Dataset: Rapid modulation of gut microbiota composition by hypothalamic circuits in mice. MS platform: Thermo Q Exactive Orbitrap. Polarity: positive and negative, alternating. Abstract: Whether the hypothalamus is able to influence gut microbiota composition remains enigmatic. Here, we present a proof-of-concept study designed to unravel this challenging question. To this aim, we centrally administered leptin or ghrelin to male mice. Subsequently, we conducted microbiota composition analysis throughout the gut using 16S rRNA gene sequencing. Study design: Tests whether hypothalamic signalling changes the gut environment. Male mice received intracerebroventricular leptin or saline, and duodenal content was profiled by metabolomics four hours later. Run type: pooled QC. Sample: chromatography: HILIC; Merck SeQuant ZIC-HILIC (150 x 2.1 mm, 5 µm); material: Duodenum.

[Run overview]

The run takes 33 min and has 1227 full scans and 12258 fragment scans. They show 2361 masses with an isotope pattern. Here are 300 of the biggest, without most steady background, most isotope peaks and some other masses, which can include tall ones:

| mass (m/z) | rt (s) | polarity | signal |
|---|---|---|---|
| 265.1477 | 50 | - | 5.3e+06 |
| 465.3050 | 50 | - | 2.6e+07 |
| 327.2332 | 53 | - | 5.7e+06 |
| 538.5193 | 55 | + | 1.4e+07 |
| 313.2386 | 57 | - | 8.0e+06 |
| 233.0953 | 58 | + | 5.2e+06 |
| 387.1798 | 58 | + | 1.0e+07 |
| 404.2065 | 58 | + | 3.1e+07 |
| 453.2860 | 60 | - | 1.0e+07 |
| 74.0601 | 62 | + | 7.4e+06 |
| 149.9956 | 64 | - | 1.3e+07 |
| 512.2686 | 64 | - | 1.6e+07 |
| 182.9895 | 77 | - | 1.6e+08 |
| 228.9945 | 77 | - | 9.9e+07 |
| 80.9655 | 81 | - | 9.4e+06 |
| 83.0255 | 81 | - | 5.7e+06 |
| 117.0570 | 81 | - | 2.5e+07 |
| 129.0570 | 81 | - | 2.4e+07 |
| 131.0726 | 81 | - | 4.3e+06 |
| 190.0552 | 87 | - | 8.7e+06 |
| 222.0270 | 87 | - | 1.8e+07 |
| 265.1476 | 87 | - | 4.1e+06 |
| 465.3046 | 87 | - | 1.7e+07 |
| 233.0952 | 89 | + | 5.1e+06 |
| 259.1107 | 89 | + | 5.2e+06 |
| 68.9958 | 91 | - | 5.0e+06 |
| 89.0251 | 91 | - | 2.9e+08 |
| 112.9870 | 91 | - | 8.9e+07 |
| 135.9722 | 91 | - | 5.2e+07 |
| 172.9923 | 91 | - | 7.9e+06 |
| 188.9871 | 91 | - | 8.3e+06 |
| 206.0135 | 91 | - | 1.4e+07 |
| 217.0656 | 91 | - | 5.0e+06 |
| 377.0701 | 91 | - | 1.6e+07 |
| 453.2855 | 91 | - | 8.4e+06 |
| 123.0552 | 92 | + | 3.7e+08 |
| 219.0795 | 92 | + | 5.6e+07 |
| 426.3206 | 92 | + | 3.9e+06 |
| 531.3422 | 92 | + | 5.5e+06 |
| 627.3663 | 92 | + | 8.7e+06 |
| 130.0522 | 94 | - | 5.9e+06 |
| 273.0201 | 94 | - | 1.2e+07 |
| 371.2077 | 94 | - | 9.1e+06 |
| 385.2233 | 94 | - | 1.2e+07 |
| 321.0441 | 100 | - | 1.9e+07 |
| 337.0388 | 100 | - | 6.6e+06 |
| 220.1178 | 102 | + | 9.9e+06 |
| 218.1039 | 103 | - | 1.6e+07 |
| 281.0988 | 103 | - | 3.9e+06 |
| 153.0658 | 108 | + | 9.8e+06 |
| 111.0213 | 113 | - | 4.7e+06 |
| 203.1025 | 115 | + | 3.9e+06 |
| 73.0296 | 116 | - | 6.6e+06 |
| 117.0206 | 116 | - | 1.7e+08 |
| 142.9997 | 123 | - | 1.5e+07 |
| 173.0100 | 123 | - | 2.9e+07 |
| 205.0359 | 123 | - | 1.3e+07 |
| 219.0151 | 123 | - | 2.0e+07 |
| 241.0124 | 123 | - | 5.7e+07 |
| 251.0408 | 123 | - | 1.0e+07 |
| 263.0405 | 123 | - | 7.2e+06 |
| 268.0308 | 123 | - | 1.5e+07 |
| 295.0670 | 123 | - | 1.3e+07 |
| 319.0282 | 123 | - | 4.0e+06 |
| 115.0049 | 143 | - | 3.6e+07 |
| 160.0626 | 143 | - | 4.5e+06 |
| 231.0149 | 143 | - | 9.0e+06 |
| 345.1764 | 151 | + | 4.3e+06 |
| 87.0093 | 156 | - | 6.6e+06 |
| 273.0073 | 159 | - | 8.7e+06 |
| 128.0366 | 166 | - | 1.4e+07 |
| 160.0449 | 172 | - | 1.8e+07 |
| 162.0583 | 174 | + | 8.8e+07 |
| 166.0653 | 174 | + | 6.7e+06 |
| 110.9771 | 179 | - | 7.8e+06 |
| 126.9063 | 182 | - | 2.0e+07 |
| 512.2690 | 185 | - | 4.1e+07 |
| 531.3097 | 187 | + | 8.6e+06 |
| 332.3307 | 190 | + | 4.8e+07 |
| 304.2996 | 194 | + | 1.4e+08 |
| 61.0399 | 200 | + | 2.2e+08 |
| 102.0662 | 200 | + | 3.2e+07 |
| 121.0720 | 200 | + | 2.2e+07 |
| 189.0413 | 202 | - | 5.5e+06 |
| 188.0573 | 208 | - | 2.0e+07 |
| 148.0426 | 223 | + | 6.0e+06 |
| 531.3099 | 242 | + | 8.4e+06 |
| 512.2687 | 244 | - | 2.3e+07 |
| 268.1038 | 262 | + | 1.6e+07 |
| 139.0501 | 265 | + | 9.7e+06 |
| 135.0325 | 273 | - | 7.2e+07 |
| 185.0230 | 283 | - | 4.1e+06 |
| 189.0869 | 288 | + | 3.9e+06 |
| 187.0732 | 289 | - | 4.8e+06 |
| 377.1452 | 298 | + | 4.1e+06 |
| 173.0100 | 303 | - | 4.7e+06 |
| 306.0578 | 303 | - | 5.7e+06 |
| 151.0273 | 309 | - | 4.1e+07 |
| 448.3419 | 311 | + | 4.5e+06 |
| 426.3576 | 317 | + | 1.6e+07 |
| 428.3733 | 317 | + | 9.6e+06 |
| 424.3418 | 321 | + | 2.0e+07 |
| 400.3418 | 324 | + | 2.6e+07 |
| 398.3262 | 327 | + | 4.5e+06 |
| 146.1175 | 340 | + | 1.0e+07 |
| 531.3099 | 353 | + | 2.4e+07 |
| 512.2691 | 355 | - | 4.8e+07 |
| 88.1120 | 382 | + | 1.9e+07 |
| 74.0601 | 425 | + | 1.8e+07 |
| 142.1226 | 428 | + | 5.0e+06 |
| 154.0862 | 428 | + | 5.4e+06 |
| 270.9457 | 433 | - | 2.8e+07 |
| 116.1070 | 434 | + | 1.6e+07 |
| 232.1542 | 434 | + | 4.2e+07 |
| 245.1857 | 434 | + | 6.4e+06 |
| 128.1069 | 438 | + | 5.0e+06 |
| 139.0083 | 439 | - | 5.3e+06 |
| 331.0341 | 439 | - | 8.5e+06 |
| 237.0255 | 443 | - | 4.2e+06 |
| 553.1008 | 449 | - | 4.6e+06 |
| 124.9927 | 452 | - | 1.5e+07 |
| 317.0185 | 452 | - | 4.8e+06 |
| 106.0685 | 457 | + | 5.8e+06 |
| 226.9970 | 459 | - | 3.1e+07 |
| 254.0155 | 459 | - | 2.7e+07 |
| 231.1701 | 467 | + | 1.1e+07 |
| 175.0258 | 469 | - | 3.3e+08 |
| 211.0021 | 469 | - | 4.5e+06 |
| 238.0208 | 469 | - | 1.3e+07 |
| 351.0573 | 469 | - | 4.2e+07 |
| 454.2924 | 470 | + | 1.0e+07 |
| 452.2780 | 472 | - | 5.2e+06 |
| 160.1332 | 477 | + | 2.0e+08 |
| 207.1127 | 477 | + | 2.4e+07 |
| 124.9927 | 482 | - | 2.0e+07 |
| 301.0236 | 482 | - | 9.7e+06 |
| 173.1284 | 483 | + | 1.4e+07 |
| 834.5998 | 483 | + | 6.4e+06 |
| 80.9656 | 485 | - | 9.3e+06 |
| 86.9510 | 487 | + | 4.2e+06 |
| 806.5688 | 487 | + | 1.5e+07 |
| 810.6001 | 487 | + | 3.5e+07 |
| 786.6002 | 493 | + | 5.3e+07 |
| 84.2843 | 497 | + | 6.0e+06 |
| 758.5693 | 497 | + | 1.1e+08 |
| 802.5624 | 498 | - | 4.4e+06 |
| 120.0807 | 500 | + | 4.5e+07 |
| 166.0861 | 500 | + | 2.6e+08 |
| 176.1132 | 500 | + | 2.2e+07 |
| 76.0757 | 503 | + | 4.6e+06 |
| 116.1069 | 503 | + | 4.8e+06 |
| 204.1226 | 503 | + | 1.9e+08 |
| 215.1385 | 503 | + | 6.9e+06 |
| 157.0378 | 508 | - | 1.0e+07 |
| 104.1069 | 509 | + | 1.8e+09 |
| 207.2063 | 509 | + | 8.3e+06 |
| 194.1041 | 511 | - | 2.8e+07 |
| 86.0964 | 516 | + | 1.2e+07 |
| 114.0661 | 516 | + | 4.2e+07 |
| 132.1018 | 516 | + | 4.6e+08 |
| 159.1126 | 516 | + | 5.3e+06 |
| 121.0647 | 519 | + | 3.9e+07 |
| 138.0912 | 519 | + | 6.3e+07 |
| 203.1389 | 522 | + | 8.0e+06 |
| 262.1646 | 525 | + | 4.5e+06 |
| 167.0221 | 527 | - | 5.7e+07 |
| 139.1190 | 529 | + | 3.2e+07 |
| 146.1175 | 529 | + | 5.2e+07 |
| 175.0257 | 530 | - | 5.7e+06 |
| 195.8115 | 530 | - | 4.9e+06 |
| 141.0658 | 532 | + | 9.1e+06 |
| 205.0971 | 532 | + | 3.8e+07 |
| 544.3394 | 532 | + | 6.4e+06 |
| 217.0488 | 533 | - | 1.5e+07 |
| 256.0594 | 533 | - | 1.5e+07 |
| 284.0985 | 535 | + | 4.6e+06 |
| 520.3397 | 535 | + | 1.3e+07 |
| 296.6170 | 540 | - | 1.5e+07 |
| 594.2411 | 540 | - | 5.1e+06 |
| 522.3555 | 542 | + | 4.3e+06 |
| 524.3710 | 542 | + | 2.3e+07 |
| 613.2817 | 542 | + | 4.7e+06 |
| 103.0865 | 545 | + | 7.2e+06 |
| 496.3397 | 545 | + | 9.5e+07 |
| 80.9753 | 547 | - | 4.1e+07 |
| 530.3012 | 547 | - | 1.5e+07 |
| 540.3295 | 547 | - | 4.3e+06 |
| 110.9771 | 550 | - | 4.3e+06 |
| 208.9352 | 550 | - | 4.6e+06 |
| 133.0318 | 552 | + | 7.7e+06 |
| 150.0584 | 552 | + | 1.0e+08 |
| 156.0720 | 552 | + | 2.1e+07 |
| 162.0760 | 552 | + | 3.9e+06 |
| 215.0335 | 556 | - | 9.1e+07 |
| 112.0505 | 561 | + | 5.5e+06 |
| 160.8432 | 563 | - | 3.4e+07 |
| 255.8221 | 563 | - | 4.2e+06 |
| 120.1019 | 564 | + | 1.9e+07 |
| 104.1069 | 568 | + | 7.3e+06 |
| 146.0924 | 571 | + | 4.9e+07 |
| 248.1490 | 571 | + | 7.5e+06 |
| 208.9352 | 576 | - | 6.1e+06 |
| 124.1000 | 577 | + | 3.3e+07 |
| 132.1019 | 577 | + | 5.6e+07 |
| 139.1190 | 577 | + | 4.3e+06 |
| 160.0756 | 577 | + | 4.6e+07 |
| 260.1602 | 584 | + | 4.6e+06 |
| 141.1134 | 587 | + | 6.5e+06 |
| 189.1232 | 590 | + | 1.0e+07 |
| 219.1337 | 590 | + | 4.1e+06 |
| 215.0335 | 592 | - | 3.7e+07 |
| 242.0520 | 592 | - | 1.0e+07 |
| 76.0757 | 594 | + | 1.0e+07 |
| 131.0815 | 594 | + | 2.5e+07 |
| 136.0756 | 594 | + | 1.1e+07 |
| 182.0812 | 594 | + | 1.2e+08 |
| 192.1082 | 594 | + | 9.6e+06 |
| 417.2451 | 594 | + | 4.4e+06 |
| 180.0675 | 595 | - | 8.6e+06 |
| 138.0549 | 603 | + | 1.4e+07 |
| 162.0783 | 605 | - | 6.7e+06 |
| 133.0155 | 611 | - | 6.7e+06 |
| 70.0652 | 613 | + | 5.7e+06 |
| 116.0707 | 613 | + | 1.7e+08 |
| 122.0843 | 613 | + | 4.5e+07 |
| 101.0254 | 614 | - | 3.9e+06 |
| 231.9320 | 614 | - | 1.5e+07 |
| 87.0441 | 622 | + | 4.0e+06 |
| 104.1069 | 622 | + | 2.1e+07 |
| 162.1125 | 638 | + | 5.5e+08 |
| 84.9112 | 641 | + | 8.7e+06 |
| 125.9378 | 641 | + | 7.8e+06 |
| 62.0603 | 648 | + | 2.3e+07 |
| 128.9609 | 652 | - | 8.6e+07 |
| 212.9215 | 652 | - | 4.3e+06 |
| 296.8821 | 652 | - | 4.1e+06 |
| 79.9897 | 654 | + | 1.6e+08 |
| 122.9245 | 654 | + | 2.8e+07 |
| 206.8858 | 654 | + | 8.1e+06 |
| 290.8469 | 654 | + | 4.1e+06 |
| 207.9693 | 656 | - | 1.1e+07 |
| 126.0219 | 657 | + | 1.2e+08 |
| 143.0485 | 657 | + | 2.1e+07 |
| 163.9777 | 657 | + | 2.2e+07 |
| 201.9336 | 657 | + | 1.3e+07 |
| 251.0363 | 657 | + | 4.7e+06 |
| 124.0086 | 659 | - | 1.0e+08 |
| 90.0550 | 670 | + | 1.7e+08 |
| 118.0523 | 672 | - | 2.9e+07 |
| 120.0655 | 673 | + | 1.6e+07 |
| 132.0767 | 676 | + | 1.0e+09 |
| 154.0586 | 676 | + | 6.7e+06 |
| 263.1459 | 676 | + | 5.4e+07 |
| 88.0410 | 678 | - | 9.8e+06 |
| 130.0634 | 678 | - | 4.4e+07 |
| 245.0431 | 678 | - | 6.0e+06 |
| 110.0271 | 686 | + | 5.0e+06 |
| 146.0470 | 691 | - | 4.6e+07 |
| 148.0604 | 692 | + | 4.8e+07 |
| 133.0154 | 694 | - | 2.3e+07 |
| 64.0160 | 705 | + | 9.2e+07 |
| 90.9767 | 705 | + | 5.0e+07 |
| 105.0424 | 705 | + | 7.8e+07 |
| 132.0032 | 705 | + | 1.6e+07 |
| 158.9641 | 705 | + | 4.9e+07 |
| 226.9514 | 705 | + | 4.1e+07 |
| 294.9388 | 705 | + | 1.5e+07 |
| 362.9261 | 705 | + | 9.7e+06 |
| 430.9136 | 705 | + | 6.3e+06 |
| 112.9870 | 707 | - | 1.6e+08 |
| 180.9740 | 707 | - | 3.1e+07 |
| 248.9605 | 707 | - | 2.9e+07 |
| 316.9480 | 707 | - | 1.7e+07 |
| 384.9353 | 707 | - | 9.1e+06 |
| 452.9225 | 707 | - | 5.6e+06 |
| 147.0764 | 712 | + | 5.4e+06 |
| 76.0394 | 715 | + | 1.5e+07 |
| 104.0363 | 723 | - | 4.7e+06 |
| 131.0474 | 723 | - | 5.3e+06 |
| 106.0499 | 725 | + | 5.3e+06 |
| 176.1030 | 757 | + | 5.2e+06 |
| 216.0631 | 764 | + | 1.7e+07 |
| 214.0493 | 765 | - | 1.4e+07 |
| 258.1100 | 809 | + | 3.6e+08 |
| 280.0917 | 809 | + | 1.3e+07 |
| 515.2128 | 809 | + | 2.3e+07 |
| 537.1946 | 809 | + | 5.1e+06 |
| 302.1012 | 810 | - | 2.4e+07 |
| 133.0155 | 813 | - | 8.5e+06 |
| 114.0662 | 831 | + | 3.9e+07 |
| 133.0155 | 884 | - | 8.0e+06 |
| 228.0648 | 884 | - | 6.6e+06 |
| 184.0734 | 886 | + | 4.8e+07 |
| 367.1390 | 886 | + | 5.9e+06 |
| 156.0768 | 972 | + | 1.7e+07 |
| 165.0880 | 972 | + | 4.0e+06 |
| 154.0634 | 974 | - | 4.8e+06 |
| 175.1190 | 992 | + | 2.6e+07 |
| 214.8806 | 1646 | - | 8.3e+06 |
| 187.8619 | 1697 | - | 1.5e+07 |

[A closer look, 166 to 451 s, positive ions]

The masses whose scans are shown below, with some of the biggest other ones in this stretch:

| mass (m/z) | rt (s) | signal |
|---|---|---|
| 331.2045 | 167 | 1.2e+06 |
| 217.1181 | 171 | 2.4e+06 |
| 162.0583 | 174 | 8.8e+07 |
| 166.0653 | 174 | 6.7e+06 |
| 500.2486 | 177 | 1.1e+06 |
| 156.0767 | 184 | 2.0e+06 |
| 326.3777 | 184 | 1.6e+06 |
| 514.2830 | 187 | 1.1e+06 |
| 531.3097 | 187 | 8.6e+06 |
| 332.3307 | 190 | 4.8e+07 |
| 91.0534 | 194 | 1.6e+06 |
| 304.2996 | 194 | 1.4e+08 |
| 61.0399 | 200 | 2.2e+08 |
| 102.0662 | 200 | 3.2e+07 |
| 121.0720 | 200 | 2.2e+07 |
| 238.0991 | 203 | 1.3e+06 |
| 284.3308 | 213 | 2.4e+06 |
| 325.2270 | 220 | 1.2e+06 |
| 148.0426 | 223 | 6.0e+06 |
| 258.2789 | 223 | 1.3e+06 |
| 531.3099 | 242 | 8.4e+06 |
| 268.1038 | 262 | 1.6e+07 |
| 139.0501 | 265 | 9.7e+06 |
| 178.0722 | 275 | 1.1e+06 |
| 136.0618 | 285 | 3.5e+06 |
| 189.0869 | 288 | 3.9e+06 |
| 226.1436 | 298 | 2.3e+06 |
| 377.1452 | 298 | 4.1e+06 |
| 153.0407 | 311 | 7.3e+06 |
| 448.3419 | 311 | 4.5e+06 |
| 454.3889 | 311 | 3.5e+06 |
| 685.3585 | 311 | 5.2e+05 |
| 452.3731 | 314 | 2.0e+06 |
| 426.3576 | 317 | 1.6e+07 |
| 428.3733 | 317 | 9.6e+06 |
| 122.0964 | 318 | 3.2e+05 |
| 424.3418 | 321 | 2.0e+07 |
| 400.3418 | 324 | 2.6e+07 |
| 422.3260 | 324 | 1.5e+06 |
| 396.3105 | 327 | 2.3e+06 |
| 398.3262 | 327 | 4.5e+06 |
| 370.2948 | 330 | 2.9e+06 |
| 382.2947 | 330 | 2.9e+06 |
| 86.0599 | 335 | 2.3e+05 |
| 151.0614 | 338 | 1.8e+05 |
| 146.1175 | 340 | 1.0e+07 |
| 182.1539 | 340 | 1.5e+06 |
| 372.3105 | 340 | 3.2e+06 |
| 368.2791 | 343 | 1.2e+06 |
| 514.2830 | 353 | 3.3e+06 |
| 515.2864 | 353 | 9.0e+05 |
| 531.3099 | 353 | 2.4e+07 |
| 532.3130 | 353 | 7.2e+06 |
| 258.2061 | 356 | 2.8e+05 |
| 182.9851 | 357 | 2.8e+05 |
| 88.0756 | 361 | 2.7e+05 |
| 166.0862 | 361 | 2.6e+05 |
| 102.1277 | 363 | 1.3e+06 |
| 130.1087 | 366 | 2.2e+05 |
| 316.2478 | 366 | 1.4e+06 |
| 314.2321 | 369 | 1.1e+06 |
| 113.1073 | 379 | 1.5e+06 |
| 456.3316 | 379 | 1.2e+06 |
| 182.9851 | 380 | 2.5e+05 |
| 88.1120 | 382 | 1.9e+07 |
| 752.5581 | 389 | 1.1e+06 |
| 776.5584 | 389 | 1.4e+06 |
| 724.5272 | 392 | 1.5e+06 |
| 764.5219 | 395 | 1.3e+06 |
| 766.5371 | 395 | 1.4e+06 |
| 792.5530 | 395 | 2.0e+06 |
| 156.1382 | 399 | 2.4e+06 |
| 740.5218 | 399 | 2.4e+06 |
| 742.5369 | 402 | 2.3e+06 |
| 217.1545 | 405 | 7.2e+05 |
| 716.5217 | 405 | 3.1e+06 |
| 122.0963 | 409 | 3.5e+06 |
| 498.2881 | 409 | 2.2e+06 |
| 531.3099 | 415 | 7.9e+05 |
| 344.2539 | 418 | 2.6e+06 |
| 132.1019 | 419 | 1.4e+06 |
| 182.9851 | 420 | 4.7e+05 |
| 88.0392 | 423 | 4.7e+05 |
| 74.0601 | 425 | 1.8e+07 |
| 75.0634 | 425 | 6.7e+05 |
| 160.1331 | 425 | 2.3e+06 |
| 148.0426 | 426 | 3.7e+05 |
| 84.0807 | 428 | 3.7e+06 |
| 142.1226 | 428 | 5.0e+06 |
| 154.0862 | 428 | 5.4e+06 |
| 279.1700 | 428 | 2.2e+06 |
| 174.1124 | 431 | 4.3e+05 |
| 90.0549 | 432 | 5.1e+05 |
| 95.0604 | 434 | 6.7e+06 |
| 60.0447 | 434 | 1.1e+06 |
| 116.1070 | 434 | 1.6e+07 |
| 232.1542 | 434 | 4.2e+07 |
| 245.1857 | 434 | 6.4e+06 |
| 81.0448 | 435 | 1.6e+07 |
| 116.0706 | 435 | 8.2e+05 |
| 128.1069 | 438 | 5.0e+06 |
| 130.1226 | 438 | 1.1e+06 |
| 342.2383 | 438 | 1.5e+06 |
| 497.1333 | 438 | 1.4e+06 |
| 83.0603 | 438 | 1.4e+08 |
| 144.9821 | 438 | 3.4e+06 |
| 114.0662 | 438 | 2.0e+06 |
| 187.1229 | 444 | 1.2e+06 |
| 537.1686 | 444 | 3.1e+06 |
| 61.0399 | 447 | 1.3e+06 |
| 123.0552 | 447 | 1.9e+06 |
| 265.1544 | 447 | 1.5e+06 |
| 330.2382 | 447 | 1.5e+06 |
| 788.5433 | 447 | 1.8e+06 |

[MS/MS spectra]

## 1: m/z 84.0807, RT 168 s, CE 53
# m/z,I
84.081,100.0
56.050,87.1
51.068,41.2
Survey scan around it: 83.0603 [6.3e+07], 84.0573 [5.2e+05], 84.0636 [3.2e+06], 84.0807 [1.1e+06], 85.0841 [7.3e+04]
Composition C5H10N+; not identified further. Estimated probability 1.00.
Peak formulas, by exact mass: m/z 56.050 C3H6N+ loss of C2H4; m/z 84.081 C5H10N+ (precursor)

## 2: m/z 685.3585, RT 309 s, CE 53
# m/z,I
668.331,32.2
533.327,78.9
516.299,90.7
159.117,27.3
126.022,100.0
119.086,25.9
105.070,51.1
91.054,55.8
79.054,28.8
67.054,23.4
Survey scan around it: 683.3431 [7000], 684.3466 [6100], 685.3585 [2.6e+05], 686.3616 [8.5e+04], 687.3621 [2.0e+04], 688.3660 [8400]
Low-mass fragments fit 159.117 C12H15+, 119.086 C9H11+, 105.070 C8H9+, 91.054 C7H7+, 79.054 C6H7+, 67.054 C5H7+. Commonly read as 91.054 (benzyl or tropylium), though other structures fit. Formula: undetermined. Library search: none.

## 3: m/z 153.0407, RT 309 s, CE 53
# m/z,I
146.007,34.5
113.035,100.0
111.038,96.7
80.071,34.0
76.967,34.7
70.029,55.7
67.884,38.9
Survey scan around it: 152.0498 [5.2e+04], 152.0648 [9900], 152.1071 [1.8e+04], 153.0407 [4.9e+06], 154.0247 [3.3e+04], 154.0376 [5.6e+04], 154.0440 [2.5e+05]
Tentative composition C5H5N4O2+. Some main peaks are unassigned, so the spectrum may be mixed.

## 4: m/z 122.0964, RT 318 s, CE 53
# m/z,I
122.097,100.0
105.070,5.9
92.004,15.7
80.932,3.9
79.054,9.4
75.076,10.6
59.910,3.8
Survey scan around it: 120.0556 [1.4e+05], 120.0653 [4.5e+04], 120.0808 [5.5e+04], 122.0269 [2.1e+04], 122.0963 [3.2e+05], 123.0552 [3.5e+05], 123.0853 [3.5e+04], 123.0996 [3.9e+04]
Composition C8H12N+; not identified further.

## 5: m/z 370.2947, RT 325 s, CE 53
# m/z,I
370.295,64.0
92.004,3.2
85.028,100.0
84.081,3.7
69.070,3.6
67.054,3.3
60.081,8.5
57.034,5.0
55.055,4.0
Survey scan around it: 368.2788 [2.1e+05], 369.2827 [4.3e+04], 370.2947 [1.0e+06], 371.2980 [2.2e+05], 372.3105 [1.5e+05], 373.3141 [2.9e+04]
Ion C21H40NO4+, likely [M]+ of C21H40NO4; structure open. Estimated probability 0.87. Likely class: Fatty Acyls.
Peak formulas, by exact mass: m/z 55.055 C4H7+; m/z 57.034 C3H5O+; m/z 60.081 C3H10N+; m/z 85.028 C4H5O2+; m/z 370.295 C21H40NO4+ (precursor)

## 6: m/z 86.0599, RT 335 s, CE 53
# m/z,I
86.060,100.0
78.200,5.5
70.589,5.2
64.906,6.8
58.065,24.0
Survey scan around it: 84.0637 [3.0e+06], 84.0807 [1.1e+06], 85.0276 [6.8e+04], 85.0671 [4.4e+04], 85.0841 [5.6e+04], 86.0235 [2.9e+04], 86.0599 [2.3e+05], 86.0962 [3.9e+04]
Composition C4H8NO+; not identified further. A better scan would help confirm this. Estimated probability 0.97.
Peak formulas, by exact mass: m/z 58.065 C3H8N+ loss of CO; m/z 86.060 C4H8NO+ (precursor)
Ranked candidates for C4H7NO [M+H]+: 1,3-dimethylaziridin-2-one, CC1C(=O)N1C (0.08); 3-ethylaziridin-2-one, CCC1NC1=O (0.04); other (0.88)

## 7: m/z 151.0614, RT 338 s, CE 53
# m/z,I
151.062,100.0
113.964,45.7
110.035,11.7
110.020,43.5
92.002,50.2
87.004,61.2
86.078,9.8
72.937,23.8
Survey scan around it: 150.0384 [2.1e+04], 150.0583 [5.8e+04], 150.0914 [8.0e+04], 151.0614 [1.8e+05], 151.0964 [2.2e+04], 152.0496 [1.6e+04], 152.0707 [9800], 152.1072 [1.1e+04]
Composition C6H7N4O+; not identified further. A better scan would help confirm this. Some main peaks are unassigned, so the spectrum may be mixed.

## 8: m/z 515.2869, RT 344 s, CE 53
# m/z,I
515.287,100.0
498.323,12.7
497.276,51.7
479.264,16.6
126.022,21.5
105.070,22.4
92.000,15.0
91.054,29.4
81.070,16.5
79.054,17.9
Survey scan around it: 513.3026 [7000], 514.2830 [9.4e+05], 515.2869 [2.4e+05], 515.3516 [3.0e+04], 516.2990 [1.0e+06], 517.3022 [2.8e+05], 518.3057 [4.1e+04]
Tentative composition C26H44NO7S+. What was isolated is the M+1 isotope of that ion. Estimated probability 0.75.

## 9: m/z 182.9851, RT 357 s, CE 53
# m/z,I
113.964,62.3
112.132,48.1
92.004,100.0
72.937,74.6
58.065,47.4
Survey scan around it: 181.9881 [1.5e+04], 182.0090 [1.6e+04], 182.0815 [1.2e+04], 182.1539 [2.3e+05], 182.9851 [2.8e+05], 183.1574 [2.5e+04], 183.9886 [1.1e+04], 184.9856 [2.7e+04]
Reads as inorganic or metal-containing ion. A better scan would help confirm this. Estimated probability 0.78.

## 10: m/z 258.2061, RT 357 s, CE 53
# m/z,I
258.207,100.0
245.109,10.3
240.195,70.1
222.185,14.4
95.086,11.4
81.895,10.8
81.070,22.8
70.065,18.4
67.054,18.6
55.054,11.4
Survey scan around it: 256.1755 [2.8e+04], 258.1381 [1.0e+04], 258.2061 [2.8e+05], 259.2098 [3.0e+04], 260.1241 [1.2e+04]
Ion C14H28NO3+, likely [M+H]+ of C14H27NO3; structure open.

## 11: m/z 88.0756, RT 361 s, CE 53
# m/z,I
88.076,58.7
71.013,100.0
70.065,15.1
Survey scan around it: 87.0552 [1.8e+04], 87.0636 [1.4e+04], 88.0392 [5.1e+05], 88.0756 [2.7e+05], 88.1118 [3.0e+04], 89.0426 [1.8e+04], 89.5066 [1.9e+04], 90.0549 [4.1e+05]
Ion C4H10NO+, likely [M+H]+ of C4H9NO; structure open. Some main peaks are unassigned, so the spectrum may be mixed. The spectrum may be mixed.

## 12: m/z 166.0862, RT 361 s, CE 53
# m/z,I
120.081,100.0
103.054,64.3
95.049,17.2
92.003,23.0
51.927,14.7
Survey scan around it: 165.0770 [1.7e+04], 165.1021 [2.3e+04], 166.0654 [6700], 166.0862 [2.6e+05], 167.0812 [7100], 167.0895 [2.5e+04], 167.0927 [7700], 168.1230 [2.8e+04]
Ion C9H12NO2+, likely [M+H]+ of C9H11NO2; structure open. Estimated probability 0.77.
Peak formulas, by exact mass: m/z 95.049 C6H7O+ loss of C3H5NO; m/z 103.054 C8H7+ loss of CH5NO2; m/z 120.081 C8H10N+ loss of CH2O2
Ranked candidates for C9H11NO2 [M+H]+: Phenylalanine, NC(Cc1ccccc1)C(=O)O (0.34); Atrolactamide, CC(O)(C(N)=O)c1ccccc1 (0.04); other (0.62)

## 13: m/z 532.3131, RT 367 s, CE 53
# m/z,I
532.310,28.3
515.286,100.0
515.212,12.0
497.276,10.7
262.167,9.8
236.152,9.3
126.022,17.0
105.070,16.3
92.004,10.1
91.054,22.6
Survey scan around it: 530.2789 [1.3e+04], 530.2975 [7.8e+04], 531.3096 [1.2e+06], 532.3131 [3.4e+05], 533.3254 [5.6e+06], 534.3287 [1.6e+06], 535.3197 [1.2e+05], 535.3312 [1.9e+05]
Precursor loses NH3 to 515.286, H2O + NH3 to 497.276. Low-mass fragments fit 105.070 C8H9+, 91.054 C7H7+. Commonly read as 91.054 (benzyl or tropylium), though other structures fit. Formula: undetermined. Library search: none.

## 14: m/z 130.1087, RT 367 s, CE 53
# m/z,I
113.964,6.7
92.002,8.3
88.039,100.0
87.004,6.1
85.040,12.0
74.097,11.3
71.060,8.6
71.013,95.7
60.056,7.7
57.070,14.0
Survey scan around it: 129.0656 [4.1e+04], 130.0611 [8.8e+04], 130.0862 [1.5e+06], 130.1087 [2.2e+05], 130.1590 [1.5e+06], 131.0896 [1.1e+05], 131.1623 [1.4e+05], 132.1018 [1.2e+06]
Ion C4H12N5+, likely [M+H]+ of C4H11N5; structure open. Some main peaks are unassigned, so the spectrum may be mixed. The spectrum may be mixed.

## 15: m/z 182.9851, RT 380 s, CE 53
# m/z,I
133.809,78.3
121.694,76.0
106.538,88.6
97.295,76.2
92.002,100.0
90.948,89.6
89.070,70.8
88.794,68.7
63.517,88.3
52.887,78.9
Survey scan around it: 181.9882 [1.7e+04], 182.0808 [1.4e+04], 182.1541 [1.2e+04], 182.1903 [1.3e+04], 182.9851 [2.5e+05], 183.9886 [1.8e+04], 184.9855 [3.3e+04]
Reads as inorganic or metal-containing ion. A better scan would help confirm this. Estimated probability 0.78.

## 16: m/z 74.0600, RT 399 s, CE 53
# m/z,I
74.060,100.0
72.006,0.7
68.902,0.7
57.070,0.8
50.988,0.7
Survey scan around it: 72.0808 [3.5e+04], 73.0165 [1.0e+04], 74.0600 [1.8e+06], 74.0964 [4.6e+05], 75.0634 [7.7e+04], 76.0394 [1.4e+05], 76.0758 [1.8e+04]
Tentative composition C3H8NO+.

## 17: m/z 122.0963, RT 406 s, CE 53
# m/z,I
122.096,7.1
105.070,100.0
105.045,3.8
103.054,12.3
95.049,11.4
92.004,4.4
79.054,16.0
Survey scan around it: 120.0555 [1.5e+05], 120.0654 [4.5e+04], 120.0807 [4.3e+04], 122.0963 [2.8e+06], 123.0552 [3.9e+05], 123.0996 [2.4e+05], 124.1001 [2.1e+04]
Precursor loses NH3 to 105.070. Candidate ion formulas, none certain: C8H12N+ 0.93. Under C8H12N+: assigned ions: 105.070 C8H9+, 79.054 C6H7+. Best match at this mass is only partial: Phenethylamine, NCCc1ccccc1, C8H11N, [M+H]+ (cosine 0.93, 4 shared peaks).

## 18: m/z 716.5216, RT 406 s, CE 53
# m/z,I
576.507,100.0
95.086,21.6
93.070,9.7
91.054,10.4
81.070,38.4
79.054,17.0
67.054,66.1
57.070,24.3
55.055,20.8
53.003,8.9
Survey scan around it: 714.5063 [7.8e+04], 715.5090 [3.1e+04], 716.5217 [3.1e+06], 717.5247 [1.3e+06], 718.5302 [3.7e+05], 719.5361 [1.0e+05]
Tentative composition C39H75NO8P+. Estimated probability 0.80.
Peak formulas, by exact mass: m/z 53.003 C3HO+; m/z 55.055 C4H7+; m/z 57.070 C4H9+; m/z 67.054 C5H7+; m/z 79.054 C6H7+; m/z 81.070 C6H9+; m/z 91.054 C7H7+; m/z 93.070 C7H9+; m/z 95.086 C7H11+

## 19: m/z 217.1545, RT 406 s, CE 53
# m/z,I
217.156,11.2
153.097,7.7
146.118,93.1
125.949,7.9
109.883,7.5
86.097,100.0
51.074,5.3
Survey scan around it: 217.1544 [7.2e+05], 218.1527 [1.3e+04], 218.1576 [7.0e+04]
Tentative composition C10H21N2O3+. Estimated probability 0.71. Likely class: Carboxylic acids and derivatives.
Peak formulas, by exact mass: m/z 86.097 C5H12N+; m/z 146.118 C7H16NO2+ loss of C3H5NO; m/z 217.156 C10H21N2O3+ (precursor)

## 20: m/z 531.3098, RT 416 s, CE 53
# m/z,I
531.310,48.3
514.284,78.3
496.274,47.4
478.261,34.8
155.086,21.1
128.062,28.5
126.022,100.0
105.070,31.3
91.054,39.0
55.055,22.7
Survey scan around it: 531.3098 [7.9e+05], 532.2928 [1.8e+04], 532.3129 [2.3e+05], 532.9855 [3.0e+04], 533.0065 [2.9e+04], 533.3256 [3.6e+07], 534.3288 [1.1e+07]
Formula only (level 4): C26H43NO7S, [M+NH4]+.
Peak formulas, by exact mass: m/z 55.055 C4H7+; m/z 91.054 C7H7+; m/z 105.070 C8H9+; m/z 126.022 C2H8NO3S+; m/z 128.062 C10H8+•; m/z 155.086 C12H11+; m/z 478.261 C26H40NO5S+ loss of 2 H2O + NH3; m/z 496.274 C26H42NO6S+ loss of H2O + NH3; m/z 514.284 C26H44NO7S+ loss of NH3; m/z 531.310 C26H47N2O7S+ (precursor)

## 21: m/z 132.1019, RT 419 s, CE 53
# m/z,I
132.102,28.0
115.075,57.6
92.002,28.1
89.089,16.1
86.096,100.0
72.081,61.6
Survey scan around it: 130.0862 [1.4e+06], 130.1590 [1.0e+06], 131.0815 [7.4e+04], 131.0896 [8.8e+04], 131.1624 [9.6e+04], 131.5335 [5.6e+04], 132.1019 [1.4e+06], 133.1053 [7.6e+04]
Ion C6H14NO2+, likely [M+H]+ of C6H13NO2; structure open. Estimated probability 0.75.
Peak formulas, by exact mass: m/z 72.081 C4H10N+ loss of C2H4O2; m/z 86.096 C5H12N+ loss of CH2O2; m/z 115.075 C6H11O2+ loss of NH3; m/z 132.102 C6H14NO2+ (precursor)
Ranked candidates: [(1R)-1-(methylamino)propyl] acetate, CCC(NC)OC(C)=O as [M+H]+ (0.12); [(2R)-3-amino-2-methylpropyl] acetate, CC(=O)OCC(C)CN as [M+H]+ (0.04); 2-ethyl-2-butenoic acid, CC=C(CC)C(=O)O as [M+NH4]+ (0.03); other (0.81)

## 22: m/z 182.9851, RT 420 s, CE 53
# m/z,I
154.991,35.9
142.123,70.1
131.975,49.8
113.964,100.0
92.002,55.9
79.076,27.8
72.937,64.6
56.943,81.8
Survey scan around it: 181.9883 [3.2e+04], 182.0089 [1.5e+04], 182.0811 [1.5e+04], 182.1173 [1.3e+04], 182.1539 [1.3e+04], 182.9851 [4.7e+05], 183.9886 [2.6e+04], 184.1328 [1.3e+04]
Reads as inorganic or metal-containing ion. Estimated probability 0.80.

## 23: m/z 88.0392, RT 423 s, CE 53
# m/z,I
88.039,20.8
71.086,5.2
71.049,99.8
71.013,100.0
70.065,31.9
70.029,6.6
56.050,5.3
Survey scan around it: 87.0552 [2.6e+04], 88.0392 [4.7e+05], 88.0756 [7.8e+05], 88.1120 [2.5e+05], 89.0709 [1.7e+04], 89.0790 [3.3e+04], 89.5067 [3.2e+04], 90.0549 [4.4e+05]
Composition C3H6NO2+; not identified further. A better scan would help confirm this. The spectrum may be mixed.

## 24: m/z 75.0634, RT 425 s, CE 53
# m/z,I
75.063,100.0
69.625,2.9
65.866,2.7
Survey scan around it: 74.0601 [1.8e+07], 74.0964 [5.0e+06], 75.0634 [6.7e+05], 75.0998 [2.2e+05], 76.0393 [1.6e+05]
Composition C3H8NO+; not identified further. What was isolated is the M+1 isotope of that ion.

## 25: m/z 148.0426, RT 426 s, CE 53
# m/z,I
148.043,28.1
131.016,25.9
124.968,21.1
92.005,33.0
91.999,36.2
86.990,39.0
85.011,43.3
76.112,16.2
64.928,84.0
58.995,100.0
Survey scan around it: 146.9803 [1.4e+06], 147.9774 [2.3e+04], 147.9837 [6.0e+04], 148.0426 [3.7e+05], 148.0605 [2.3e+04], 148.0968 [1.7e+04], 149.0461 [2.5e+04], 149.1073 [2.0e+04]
Composition C5H10NO2S+; not identified further. Estimated probability 1.00. Likely class: Carboxylic acids and derivatives.
Peak formulas, by exact mass: m/z 58.995 C2H3S+ loss of C3H7NO2; m/z 85.011 C4H5S+ loss of CH5NO2; m/z 86.990 C3H3OS+ loss of C2H7NO; m/z 131.016 C5H7O2S+ loss of NH3; m/z 148.043 C5H10NO2S+ (precursor)

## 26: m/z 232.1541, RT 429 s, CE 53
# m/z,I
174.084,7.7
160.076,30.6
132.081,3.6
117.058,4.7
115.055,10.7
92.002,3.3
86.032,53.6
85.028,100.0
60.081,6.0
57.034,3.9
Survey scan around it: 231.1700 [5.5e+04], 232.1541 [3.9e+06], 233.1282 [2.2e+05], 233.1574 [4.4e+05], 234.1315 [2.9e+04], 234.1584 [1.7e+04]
Composition C11H22NO4+; not identified further. Estimated probability 1.00. Likely class: Fatty Acyls.
Peak formulas, by exact mass: m/z 60.081 C3H10N+; m/z 85.028 C4H5O2+; m/z 115.055 C9H7+

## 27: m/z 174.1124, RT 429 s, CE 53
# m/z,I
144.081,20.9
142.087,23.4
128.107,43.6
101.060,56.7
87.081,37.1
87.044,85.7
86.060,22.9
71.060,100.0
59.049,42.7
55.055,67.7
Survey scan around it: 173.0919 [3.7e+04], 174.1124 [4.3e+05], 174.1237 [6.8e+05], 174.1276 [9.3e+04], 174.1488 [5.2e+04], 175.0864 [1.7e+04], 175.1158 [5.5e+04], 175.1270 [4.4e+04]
Composition C8H16NO3+; not identified further. Estimated probability 0.99. The spectrum may be mixed.
Peak formulas, by exact mass: m/z 55.055 C4H7+; m/z 59.049 C3H7O+; m/z 86.060 C4H8NO+ loss of C4H8O2; m/z 87.044 C4H7O2+ loss of C4H9NO; m/z 87.081 C5H11O+ loss of C3H5NO2; m/z 101.060 C5H9O2+ loss of C3H7NO; m/z 128.107 C7H14NO+ loss of CH2O2; m/z 142.087 C7H12NO2+ loss of CH4O

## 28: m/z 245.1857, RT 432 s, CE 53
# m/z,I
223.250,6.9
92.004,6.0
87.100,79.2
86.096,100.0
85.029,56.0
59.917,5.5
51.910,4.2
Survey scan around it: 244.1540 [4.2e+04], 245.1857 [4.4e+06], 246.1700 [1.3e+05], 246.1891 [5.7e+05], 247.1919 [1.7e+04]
Ion C12H25N2O3+, likely [M+H]+ of C12H24N2O3; structure open. Estimated probability 0.71. Likely class: Carboxylic acids and derivatives. A better scan would help confirm this.
Peak formulas, by exact mass: m/z 85.029 C4H5O2+; m/z 86.096 C5H12N+
Ranked candidates for C12H24N2O3 [M+H]+: Leucylleucine, CC(C)CC(N)C(=O)NC(CC(C)C)C(=O)O (0.25); 2-[[(2S)-2-amino-4-methylpentanoyl]amino]hexanoic acid, CCCCC(NC(=O)C(N)CC(C)C)C(=O)O (0.03); H-Leu-Ile-OH, CCC(C)C(NC(=O)C(N)CC(C)C)C(=O)O (0.03); other (0.69)

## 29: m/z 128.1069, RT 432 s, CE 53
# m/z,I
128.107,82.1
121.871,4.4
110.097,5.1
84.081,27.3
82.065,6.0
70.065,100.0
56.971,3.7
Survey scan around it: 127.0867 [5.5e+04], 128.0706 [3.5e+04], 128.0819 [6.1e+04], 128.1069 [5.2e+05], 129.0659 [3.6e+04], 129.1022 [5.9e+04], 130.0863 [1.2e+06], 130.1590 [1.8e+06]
Composition C7H14NO+; not identified further. Estimated probability 1.00.
Peak formulas, by exact mass: m/z 70.065 C4H8N+ loss of C3H6O; m/z 82.065 C5H8N+ loss of C2H6O; m/z 84.081 C5H10N+ loss of C2H4O; m/z 110.097 C7H12N+ loss of H2O; m/z 128.107 C7H14NO+ (precursor)

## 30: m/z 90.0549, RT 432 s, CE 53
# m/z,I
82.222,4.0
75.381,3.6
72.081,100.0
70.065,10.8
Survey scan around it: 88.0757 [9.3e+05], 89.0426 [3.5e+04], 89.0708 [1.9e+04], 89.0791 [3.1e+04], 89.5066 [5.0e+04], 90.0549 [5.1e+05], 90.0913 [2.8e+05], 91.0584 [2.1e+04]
Composition C3H8NO2+; not identified further. Some main peaks are unassigned, so the spectrum may be mixed.

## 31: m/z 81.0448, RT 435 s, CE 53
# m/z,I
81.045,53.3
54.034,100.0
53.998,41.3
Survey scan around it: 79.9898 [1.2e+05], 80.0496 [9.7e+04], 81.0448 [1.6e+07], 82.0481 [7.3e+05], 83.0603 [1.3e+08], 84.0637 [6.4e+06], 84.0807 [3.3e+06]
Ion C4H5N2+, likely [M+H]+ of C4H4N2; structure open. Estimated probability 0.90.
Peak formulas, by exact mass: m/z 54.034 C3H4N+ loss of HCN; m/z 81.045 C4H5N2+ (precursor)

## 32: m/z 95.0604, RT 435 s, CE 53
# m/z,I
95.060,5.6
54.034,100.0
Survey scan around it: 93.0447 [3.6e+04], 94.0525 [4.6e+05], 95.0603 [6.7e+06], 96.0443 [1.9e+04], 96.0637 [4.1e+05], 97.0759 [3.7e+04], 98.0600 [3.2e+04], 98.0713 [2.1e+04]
Composition C5H7N2+; not identified further. Estimated probability 1.00.
Peak formulas, by exact mass: m/z 54.034 C3H4N+ loss of C2H3N; m/z 95.060 C5H7N2+ (precursor)

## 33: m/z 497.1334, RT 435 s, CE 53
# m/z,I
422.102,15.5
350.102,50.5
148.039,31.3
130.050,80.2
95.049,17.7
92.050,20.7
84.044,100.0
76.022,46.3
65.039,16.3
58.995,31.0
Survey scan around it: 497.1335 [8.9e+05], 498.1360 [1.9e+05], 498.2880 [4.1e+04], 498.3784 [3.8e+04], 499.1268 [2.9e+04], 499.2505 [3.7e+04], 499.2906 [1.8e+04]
Ion C20H25N4O9S+, likely [M+H]+ of C20H24N4O9S; structure open. Estimated probability 0.78. Likely class: Carboxylic acids and derivatives.
Peak formulas, by exact mass: m/z 58.995 C2H3S+; m/z 65.039 C5H5+; m/z 76.022 C2H6NS+; m/z 84.044 C4H6NO+; m/z 92.050 C6H6N+; m/z 95.049 C6H7O+; m/z 130.050 C5H8NO3+; m/z 148.039 C8H6NO2+; m/z 350.102 C12H20N3O7S+; m/z 422.102 C18H20N3O7S+ loss of C2H5NO2

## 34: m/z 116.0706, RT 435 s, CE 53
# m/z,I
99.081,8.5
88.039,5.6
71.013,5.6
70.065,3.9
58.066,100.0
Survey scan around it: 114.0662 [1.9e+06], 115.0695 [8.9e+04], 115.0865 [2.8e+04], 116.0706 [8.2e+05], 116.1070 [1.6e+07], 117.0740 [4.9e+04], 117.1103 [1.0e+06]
Composition C5H10NO2+; not identified further. Possibly formed in the source. Estimated probability 1.00.
Peak formulas, by exact mass: m/z 58.066 C3H8N+ loss of C2H2O2; m/z 71.013 C3H3O2+ loss of C2H7N; m/z 88.039 C3H6NO2+ loss of C2H4

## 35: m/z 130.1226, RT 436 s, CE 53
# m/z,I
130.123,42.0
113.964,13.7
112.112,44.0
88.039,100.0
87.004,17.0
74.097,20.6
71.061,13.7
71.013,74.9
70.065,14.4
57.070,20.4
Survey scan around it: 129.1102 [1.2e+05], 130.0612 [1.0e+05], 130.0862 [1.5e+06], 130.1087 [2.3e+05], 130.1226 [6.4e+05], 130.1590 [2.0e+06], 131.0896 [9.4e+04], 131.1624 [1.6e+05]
Ion C7H16NO+, likely [M+H]+ of C7H15NO; structure open. The spectrum may be mixed.

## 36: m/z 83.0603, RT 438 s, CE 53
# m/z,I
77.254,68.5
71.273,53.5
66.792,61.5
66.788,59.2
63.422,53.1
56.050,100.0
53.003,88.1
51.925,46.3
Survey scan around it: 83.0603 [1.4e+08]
Ion C4H7N2+, likely [M+H]+ of C4H6N2; structure open. Some main peaks are unassigned, so the spectrum may be mixed.

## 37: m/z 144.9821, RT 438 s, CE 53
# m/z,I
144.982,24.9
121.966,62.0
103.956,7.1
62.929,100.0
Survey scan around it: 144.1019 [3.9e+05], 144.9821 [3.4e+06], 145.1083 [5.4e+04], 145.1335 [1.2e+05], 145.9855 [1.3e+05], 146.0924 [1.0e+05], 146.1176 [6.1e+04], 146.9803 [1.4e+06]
Reads as inorganic or metal-containing ion. Estimated probability 0.80.

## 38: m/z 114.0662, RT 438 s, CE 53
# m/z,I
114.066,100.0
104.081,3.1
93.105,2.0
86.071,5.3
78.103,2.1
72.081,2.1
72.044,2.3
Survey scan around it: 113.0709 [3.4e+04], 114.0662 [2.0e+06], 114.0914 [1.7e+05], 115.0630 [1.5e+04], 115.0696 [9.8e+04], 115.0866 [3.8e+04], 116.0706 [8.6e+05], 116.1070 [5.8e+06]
Composition C4H8N3O+; not identified further.

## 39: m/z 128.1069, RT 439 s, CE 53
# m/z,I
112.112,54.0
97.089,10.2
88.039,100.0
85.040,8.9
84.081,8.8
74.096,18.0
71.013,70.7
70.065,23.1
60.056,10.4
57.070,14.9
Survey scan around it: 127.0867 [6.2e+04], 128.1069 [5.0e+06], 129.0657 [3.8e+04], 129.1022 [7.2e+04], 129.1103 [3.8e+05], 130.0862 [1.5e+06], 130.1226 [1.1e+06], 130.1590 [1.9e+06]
Composition C7H14NO+; not identified further. Some main peaks are unassigned, so the spectrum may be mixed.

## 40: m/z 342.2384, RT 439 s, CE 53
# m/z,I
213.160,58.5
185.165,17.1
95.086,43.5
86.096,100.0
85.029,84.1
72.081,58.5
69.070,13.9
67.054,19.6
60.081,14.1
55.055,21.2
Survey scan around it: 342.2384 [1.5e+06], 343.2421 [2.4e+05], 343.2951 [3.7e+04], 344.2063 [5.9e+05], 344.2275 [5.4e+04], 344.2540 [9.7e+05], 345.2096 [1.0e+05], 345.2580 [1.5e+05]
Tentatively diprotin A, CCC(C)C(N)C(=O)N1CCCC1C(=O)NC(C(=O)O)C(C)CC or a related isomer (C17H31N3O4, [M+H]+). Estimated probability 0.57. Likely class: Carboxylic acids and derivatives. A better scan would help confirm this.
Peak formulas, by exact mass: m/z 55.055 C4H7+; m/z 60.081 C3H10N+; m/z 67.054 C5H7+; m/z 69.070 C5H9+; m/z 72.081 C4H10N+; m/z 85.029 C4H5O2+; m/z 86.096 C5H12N+; m/z 95.086 C7H11+; m/z 185.165 C10H21N2O+; m/z 213.160 C11H21N2O2+

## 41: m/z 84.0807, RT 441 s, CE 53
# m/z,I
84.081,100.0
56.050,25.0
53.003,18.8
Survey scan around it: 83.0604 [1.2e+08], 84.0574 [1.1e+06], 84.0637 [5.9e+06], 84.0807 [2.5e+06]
Composition C5H10N+; not identified further. A better scan would help confirm this. Estimated probability 0.98. The spectrum may be mixed.
Peak formulas, by exact mass: m/z 56.050 C3H6N+ loss of C2H4; m/z 84.081 C5H10N+ (precursor)
Ranked candidates for C5H11NO [M+H-H2O]+: Isovaleramide, CC(C)CC(N)=O (0.18); N-Butylformamide, CCCCNC=O (0.04); other (0.78)

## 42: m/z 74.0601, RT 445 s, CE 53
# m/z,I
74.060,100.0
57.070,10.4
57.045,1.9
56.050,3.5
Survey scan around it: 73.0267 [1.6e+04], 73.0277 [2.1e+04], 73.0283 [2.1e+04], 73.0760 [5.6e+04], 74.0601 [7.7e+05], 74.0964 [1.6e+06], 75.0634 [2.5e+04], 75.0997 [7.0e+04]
Ion C3H8NO+, likely [M+H]+ of C3H7NO; structure open. The spectrum may be mixed.

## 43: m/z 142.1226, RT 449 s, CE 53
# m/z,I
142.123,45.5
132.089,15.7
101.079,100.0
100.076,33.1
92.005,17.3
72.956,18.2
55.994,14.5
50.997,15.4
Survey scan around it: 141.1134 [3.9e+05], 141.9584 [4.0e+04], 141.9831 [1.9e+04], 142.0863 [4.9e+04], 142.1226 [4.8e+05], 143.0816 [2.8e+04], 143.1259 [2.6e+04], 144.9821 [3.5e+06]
Composition C8H16NO+; not identified further. A better scan would help confirm this. Some main peaks are unassigned, so the spectrum may be mixed.

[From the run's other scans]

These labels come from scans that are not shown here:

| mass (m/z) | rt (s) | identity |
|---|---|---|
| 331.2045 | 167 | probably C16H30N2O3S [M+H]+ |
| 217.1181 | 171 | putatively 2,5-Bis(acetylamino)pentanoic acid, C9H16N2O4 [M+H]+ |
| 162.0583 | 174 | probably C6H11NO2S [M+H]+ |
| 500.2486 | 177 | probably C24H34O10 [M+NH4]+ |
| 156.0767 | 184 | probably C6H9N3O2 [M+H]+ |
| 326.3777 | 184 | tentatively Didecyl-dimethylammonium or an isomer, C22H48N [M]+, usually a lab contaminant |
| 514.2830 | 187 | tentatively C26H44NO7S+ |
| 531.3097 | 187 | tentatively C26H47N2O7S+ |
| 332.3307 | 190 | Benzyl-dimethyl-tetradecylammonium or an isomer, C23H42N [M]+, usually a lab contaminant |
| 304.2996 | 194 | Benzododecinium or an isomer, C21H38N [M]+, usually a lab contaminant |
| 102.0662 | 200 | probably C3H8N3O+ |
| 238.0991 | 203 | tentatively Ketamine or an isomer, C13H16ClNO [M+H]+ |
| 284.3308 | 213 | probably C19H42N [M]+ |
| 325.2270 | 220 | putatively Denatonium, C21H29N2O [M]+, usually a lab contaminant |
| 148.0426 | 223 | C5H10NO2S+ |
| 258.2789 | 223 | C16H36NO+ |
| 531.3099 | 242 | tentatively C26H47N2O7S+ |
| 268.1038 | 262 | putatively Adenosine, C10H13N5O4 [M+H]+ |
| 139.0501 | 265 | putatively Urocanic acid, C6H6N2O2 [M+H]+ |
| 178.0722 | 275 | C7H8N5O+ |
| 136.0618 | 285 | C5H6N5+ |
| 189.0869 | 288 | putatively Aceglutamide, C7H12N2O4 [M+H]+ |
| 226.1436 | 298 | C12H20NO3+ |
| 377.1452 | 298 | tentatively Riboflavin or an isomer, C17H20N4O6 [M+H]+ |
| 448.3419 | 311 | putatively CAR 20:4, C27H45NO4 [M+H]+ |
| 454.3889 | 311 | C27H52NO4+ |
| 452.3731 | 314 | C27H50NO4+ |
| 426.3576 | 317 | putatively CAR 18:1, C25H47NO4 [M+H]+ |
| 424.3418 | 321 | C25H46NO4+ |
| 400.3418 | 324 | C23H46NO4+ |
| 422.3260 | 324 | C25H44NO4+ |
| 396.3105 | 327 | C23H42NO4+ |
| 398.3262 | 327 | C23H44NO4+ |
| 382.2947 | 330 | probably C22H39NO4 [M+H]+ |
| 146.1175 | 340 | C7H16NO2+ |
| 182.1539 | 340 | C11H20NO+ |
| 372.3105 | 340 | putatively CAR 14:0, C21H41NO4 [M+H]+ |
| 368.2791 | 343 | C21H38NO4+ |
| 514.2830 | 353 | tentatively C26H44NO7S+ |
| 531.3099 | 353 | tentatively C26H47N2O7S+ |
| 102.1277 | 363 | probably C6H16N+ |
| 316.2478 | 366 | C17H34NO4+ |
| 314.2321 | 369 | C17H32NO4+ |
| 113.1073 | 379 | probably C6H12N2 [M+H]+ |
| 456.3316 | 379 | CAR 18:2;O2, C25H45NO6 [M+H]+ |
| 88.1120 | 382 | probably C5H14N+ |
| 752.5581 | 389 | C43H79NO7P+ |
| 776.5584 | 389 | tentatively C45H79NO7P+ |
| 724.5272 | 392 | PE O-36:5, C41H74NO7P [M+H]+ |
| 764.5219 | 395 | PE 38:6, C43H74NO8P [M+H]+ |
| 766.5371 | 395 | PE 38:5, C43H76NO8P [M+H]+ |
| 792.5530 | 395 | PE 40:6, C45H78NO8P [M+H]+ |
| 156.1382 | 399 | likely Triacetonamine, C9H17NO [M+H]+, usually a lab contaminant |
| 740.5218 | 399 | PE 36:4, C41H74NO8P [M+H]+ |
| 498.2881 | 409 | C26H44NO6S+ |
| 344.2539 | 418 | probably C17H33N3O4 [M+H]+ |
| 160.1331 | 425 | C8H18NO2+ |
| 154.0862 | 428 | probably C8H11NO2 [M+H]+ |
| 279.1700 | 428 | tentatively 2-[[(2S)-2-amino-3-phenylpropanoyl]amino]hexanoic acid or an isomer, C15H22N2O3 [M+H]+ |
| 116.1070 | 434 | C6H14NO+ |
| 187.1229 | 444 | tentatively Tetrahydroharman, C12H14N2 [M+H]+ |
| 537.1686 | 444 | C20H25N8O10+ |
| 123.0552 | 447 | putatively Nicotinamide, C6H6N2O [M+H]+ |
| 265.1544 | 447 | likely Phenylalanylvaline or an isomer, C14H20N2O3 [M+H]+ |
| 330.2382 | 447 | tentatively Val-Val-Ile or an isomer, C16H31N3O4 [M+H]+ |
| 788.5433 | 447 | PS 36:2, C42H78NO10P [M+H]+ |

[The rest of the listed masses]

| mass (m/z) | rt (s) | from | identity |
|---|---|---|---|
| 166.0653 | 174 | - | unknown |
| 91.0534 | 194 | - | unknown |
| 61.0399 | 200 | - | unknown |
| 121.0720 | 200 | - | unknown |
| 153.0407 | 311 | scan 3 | tentatively C5H5N4O2+ (the spectrum may be mixed) |
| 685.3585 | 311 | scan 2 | unknown |
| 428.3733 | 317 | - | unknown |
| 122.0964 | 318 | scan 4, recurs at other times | probably C8H12N+ (perhaps background, or a peak's tail) |
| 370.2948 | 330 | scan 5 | probably C21H40NO4 [M]+ |
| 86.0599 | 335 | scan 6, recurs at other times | probably C4H8NO+ (perhaps background, or a peak's tail) |
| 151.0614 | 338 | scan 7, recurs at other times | probably C6H7N4O+ (the spectrum may be mixed) (perhaps background, or a peak's tail) |
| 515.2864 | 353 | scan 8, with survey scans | probably an isotope peak of 514.2830 |
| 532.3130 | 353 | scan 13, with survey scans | probably an isotope peak of 531.3099 |
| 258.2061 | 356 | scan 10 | probably C14H27NO3 [M+H]+ |
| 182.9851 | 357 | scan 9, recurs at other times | probably an inorganic or metal-containing ion (perhaps background, or a peak's tail) |
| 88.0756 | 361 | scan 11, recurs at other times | probably C4H9NO [M+H]+ (the spectrum may be mixed) (perhaps background, or a peak's tail) |
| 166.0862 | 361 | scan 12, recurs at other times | probably C9H11NO2 [M+H]+ (perhaps background, or a peak's tail) |
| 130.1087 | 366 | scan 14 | probably C4H11N5 [M+H]+ (the spectrum may be mixed) |
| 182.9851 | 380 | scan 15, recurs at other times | probably an inorganic or metal-containing ion (perhaps background, or a peak's tail) |
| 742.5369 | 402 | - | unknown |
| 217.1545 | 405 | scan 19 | tentatively C10H21N2O3+ |
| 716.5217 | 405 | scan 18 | tentatively C39H75NO8P+ |
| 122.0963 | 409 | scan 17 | unknown |
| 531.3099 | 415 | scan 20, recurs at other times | probably C26H43NO7S [M+NH4]+ (perhaps background, or a peak's tail) |
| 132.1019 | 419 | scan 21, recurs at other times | probably C6H13NO2 [M+H]+ (perhaps background, or a peak's tail) |
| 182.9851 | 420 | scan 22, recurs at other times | probably an inorganic or metal-containing ion (perhaps background, or a peak's tail) |
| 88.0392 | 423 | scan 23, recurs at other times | probably C3H6NO2+ (the spectrum may be mixed) (perhaps background, or a peak's tail) |
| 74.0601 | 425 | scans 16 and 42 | probably C3H7NO [M+H]+ (the spectrum may be mixed) |
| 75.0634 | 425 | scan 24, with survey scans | probably an isotope peak of 74.0601 |
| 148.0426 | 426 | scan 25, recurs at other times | C5H10NO2S+ (perhaps background, or a peak's tail) |
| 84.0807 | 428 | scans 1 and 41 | C5H10N+ |
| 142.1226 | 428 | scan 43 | probably C8H16NO+ (the spectrum may be mixed) |
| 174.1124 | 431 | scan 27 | C8H16NO3+ (the spectrum may be mixed) |
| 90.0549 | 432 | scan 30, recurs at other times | probably C3H8NO2+ (the spectrum may be mixed) (perhaps background, or a peak's tail) |
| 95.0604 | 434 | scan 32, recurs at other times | C5H7N2+ (perhaps background, or a peak's tail) |
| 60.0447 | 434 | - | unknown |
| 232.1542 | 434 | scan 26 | C11H22NO4+ |
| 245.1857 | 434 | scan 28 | probably C12H24N2O3 [M+H]+ |
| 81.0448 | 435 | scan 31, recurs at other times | probably C4H4N2 [M+H]+ (perhaps background, or a peak's tail) |
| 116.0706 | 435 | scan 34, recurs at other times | C5H10NO2+ (perhaps background, or a peak's tail) |
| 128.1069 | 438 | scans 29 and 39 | C7H14NO+ |
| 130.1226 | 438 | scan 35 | probably C7H15NO [M+H]+ (the spectrum may be mixed) |
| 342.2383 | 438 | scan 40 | tentatively diprotin A or an isomer, C17H31N3O4 [M+H]+ |
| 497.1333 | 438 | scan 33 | probably C20H24N4O9S [M+H]+ |
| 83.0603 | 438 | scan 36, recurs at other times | probably C4H6N2 [M+H]+ (the spectrum may be mixed) (perhaps background, or a peak's tail) |
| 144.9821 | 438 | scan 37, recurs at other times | probably an inorganic or metal-containing ion (perhaps background, or a peak's tail) |
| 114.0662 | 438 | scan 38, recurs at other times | probably C4H8N3O+ (perhaps background, or a peak's tail) |
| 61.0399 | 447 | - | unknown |